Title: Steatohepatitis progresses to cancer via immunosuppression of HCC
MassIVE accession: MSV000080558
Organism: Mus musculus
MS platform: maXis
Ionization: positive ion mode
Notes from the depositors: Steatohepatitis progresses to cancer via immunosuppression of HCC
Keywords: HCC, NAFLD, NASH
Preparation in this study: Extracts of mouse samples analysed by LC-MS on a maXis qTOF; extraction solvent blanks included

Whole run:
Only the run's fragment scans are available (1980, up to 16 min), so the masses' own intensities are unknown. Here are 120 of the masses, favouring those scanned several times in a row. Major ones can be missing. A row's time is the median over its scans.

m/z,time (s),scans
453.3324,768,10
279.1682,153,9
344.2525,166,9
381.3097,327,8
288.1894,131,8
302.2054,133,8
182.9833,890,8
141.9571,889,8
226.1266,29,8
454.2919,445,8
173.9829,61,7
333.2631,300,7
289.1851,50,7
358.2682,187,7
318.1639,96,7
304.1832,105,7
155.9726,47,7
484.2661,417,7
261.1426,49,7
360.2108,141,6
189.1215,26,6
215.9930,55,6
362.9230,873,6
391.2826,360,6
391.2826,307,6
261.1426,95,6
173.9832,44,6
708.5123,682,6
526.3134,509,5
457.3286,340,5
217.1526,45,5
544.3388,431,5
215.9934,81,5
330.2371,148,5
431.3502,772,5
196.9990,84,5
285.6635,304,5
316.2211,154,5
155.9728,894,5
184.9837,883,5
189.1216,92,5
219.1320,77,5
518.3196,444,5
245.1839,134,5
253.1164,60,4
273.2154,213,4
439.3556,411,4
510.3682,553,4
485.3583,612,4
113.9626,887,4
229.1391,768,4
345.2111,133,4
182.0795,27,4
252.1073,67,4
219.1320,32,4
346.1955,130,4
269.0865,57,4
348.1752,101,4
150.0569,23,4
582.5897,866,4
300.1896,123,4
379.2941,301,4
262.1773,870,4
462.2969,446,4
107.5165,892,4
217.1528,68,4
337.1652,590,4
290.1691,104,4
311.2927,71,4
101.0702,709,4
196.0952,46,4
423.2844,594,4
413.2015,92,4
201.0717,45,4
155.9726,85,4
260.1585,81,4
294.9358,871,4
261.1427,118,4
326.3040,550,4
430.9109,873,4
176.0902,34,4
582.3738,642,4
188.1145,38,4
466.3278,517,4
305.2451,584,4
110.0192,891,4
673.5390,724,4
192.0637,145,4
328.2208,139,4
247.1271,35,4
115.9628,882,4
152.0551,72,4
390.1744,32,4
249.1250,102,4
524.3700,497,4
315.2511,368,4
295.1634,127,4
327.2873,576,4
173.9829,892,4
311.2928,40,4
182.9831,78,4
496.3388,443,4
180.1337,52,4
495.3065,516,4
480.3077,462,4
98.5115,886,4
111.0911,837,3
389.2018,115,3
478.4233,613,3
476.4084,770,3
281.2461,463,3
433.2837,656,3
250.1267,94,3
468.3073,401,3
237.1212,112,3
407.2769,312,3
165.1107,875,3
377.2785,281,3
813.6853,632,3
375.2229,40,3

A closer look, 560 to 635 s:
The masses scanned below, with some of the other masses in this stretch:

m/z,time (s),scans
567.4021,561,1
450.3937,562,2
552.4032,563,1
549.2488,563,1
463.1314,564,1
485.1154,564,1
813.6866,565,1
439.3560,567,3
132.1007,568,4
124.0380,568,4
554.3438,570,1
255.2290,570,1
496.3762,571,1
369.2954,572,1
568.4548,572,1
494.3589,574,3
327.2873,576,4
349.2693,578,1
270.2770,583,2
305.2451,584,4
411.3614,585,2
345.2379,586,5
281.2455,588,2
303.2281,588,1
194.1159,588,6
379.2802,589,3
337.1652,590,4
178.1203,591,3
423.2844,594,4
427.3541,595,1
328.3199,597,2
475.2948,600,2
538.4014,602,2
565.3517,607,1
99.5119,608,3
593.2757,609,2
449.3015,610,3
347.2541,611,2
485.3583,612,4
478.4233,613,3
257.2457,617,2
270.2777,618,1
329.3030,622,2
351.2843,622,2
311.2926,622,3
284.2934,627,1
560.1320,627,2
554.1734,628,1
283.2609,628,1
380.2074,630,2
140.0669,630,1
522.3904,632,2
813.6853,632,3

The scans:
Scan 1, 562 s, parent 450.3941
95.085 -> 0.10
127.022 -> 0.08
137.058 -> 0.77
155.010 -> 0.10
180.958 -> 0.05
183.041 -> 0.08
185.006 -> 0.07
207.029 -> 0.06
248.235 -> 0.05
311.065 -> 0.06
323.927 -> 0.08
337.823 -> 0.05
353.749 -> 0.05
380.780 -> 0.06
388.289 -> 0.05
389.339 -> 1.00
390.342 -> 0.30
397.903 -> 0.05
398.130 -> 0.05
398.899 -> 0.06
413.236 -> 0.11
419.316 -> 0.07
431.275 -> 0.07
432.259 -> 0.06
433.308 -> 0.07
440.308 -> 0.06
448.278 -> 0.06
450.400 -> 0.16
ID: Ranked ion formulas (unconfirmed): C28H52NO3+, score 0.40. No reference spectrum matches.

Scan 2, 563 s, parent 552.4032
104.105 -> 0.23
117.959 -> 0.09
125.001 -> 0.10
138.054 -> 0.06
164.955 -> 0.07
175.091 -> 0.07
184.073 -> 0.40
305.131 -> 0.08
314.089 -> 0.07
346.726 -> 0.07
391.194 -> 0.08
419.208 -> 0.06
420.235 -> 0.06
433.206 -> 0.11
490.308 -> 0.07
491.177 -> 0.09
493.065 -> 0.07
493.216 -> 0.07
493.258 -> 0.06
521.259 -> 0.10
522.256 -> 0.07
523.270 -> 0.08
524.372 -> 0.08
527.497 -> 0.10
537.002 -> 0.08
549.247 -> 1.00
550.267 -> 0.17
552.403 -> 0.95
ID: Best ion formula, uncertain: C28H59NO7P+. A better scan would help confirm this.

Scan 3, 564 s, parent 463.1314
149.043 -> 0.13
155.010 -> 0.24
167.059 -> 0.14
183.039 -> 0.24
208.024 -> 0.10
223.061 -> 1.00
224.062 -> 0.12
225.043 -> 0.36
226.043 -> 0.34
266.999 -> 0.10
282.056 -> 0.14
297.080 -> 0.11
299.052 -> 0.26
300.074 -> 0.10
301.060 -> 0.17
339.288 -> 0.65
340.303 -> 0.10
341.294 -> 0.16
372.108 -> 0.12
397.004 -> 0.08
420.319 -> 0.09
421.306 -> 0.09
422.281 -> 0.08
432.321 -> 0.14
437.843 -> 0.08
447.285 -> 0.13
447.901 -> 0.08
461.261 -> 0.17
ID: Likely siloxane background ion.

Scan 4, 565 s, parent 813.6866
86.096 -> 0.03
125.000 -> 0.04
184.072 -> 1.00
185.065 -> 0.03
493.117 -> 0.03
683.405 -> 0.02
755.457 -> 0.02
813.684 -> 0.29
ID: A weak lead: SM 42:2;O2, C47H93N2O6P, [M+H]+. A better scan would help confirm this.

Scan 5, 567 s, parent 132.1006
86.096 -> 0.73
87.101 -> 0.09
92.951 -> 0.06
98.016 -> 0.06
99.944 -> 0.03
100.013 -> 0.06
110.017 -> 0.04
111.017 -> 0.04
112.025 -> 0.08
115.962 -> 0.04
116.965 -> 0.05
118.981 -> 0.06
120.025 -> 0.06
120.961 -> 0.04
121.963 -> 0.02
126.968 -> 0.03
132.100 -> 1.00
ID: Mass differences fit CH2O2 to 86.096. Likely formula C6H13NO2 ([M+H]+, ion C6H14NO2+). A better scan would help confirm this.
Structure candidates for C6H13NO2 [M+H]+, most likely first:
45% Leucine, CC(C)CC(N)C(=O)O
9% Isoleucine, CCC(C)C(N)C(=O)O
46% other

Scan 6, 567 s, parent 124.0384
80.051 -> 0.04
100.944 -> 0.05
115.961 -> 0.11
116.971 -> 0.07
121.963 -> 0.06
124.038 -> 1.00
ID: Best ion formula, uncertain: C6H6NO2+.

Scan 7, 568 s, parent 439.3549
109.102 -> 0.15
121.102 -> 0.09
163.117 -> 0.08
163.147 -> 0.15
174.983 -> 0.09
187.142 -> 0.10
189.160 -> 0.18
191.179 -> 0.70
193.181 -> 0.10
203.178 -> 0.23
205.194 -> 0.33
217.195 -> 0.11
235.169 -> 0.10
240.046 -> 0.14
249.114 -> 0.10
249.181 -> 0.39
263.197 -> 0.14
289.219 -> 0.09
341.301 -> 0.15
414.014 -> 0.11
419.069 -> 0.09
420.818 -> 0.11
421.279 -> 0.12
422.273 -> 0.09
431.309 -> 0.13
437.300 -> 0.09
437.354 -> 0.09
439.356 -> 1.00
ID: Ion formula C30H47O2+; adduct and structure open.

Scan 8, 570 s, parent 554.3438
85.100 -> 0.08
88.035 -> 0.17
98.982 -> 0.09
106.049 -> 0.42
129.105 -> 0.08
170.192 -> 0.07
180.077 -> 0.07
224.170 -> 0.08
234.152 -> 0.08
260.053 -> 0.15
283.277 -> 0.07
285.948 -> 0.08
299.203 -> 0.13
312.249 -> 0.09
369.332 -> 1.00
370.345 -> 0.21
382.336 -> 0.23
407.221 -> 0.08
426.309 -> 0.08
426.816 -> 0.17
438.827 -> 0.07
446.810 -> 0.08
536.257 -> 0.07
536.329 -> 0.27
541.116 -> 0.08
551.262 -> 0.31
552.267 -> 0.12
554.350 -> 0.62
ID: Mass differences fit H2O to 536.329. By mass alone: 106.049 C3H8NO3+, 85.100 C6H13+. Formula: undetermined. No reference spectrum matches.

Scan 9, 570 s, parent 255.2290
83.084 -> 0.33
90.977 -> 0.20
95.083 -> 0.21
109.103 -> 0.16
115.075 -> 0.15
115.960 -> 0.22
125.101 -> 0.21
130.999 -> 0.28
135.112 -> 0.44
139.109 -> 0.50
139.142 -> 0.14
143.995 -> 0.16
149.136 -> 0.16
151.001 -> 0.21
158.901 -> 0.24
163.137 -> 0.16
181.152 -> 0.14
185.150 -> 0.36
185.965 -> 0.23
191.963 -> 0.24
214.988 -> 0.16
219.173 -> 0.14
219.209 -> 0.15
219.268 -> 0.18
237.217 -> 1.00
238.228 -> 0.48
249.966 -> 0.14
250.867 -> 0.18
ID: Mass differences fit H2O to 237.217, 2 H2O to 219.209. Best ion formula, uncertain: C16H31O2+. Some main peaks are unassigned, so the spectrum may be mixed.

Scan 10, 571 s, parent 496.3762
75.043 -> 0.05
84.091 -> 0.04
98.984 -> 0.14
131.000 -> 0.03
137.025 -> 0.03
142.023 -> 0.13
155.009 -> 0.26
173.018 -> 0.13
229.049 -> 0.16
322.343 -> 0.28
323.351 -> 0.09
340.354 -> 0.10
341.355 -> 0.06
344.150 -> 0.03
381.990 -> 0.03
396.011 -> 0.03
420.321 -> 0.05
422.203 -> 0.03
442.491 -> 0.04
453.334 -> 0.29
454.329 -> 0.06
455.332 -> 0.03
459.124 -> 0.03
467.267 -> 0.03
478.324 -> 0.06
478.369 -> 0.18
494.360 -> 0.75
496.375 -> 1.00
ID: Mass differences fit H2O to 478.369. Ion formula C25H55NO6P+; adduct and structure open. Likely class: Glycerophospholipids.

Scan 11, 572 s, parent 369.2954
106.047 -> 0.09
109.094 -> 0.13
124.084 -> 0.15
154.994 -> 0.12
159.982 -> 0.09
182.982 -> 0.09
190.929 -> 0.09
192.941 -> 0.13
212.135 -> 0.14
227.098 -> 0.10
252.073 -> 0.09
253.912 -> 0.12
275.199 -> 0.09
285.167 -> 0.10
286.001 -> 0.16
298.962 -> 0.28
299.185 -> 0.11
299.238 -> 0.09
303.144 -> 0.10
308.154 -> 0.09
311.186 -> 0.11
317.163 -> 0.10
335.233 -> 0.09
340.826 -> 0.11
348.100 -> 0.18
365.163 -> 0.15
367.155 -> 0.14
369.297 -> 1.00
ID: Best ion formula, uncertain: C22H41O4+. A better scan would help confirm this. Some main peaks are unassigned, so the spectrum may be mixed.

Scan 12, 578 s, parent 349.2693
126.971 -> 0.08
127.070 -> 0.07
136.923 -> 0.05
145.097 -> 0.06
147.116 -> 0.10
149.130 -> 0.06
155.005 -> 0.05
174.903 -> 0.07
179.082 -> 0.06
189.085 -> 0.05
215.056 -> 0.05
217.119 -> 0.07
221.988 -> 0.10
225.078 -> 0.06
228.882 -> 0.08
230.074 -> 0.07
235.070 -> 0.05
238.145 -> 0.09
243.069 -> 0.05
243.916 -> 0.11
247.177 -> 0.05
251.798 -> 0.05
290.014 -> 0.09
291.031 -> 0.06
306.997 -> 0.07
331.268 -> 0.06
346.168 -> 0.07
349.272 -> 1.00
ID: Best ion formula, uncertain: C22H37O3+. A better scan would help confirm this.

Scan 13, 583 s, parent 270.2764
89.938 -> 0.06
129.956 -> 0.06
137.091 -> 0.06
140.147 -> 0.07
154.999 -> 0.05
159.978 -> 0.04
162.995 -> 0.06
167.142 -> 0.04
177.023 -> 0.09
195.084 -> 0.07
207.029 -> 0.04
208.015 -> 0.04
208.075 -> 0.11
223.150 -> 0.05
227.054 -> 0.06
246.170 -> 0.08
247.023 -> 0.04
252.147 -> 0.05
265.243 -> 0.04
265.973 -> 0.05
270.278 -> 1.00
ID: Ion formula C17H36NO+; adduct and structure open. A better scan would help confirm this.

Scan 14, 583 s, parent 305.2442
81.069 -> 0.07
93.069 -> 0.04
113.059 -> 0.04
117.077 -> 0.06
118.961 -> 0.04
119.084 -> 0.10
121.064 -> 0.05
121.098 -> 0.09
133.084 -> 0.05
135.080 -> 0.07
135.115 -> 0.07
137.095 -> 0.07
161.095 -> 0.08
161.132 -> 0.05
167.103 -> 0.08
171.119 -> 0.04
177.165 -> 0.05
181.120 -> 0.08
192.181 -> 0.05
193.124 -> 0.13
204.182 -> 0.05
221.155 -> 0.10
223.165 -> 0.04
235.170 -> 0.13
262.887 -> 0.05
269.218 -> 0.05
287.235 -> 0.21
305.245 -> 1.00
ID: Mass differences fit H2O to 287.235. Ion formula C20H33O2+; adduct and structure open.

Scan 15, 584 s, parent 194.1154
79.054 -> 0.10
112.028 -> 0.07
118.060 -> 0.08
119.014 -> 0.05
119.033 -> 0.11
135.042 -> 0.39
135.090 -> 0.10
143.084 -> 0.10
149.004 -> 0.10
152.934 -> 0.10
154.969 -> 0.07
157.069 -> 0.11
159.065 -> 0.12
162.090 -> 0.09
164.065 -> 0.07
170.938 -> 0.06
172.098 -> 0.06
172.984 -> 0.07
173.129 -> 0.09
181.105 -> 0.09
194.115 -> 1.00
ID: Mass differences fit CH4O to 162.090, C3H9N to 135.042. Best ion formula, uncertain: C11H16NO2+. A better scan would help confirm this.

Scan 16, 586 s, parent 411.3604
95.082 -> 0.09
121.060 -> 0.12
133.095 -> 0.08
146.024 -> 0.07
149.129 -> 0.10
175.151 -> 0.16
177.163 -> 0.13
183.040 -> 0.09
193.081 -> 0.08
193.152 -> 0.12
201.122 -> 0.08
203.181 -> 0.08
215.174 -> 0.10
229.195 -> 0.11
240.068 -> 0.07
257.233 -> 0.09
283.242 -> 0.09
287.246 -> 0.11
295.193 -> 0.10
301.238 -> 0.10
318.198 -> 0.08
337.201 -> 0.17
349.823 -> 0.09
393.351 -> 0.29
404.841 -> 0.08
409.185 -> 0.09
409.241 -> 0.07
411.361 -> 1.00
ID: Mass differences fit H2O to 393.351. Best ion formula, uncertain: C29H47O+.

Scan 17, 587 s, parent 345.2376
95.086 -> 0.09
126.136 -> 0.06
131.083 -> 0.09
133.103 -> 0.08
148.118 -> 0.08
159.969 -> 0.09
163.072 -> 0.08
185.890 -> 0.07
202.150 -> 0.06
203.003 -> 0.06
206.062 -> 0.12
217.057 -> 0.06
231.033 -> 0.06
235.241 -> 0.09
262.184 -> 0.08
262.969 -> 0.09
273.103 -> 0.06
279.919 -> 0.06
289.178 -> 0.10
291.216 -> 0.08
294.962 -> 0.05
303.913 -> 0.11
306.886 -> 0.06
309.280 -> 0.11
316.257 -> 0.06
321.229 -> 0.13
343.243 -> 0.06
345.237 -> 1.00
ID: Mass differences fit C4H8 to 289.178. Ion formula C20H34NaO3+; adduct and structure open. Another ion of the same compound would help confirm this.

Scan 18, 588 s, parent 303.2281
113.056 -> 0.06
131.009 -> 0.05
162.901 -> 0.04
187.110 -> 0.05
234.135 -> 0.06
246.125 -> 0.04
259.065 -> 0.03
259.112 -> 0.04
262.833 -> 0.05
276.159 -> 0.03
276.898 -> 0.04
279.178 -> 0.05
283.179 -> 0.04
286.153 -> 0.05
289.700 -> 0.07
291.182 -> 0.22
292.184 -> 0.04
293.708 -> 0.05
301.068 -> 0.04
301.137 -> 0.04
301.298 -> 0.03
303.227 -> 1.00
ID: Best ion formula, uncertain: C18H32NaO2+. A better scan would help confirm this.

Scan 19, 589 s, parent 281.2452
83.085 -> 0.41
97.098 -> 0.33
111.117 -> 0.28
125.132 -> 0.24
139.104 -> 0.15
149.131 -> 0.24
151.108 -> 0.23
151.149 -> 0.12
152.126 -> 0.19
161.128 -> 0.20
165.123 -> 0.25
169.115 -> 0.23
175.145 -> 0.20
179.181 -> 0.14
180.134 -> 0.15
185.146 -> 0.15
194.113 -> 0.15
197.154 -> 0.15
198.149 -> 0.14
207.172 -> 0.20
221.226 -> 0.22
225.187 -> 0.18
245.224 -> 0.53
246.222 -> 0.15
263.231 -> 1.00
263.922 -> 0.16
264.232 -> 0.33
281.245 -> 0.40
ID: Mass differences fit 2 H2O to 245.224, C2H4O2 to 221.226. Ion formula C18H33O2+; adduct and structure open. A better scan would help confirm this.

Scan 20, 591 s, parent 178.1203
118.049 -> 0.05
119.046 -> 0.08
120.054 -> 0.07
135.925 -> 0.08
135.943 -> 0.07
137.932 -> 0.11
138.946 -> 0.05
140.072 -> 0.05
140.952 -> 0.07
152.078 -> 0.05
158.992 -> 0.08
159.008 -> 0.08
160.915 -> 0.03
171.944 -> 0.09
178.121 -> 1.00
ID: Ion formula C11H16NO+; adduct and structure open. A better scan would help confirm this.

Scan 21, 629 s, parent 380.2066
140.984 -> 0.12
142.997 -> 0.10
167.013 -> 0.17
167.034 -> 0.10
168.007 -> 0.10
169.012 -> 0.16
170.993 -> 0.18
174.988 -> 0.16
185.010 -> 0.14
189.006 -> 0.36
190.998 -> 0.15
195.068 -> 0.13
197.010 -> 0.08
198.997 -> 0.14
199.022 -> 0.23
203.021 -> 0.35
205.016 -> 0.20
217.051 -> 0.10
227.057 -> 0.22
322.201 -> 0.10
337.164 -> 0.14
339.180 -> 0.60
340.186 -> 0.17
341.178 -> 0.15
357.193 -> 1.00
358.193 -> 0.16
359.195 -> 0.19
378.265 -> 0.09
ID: Likely metal adduct ion.

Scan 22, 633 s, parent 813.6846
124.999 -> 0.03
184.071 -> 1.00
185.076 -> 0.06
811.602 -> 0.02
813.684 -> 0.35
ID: A weak lead: SM 42:2;O2, C47H93N2O6P, [M+H]+. A better scan would help confirm this.

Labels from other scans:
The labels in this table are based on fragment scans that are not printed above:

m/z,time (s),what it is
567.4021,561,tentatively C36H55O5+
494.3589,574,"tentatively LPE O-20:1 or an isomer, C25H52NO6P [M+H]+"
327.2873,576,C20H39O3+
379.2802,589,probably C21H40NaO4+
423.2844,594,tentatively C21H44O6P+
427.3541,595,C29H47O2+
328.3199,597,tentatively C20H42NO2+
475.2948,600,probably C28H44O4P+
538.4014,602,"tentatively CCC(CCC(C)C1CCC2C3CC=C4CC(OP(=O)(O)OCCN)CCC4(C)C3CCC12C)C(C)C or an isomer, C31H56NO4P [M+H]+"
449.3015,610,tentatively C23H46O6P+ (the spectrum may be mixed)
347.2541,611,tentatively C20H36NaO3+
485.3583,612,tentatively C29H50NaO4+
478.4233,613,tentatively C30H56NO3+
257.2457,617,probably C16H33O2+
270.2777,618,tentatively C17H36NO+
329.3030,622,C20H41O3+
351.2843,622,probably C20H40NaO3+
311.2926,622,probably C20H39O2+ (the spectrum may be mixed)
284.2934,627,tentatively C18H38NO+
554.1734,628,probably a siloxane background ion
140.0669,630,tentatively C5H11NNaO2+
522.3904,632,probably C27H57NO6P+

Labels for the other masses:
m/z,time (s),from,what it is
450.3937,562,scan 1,unlabelled
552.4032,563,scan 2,tentatively C28H59NO7P+
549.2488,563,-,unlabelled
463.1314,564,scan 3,probably a siloxane background ion
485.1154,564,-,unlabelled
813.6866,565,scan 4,"tentatively SM 42:2;O2, C47H93N2O6P [M+H]+"
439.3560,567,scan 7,probably C30H47O2+
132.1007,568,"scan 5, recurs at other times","probably C6H13NO2 [M+H]+ (perhaps background, or a peak's tail)"
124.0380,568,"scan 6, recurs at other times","tentatively C6H6NO2+ (perhaps background, or a peak's tail)"
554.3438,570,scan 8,unlabelled
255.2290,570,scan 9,tentatively C16H31O2+ (the spectrum may be mixed)
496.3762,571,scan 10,C25H55NO6P+
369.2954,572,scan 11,tentatively C22H41O4+ (the spectrum may be mixed)
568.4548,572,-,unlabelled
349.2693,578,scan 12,tentatively C22H37O3+
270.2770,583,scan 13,probably C17H36NO+
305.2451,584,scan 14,probably C20H33O2+
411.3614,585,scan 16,tentatively C29H47O+
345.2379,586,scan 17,probably C20H34NaO3+
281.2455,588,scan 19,probably C18H33O2+
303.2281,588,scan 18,tentatively C18H32NaO2+
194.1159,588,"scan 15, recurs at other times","tentatively C11H16NO2+ (perhaps background, or a peak's tail)"
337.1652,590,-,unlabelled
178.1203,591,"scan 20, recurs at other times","probably C11H16NO+ (perhaps background, or a peak's tail)"
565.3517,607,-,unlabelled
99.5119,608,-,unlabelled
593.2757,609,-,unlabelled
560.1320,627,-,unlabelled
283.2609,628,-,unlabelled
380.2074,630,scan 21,probably a metal adduct ion
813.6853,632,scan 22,"tentatively SM 42:2;O2, C47H93N2O6P [M+H]+"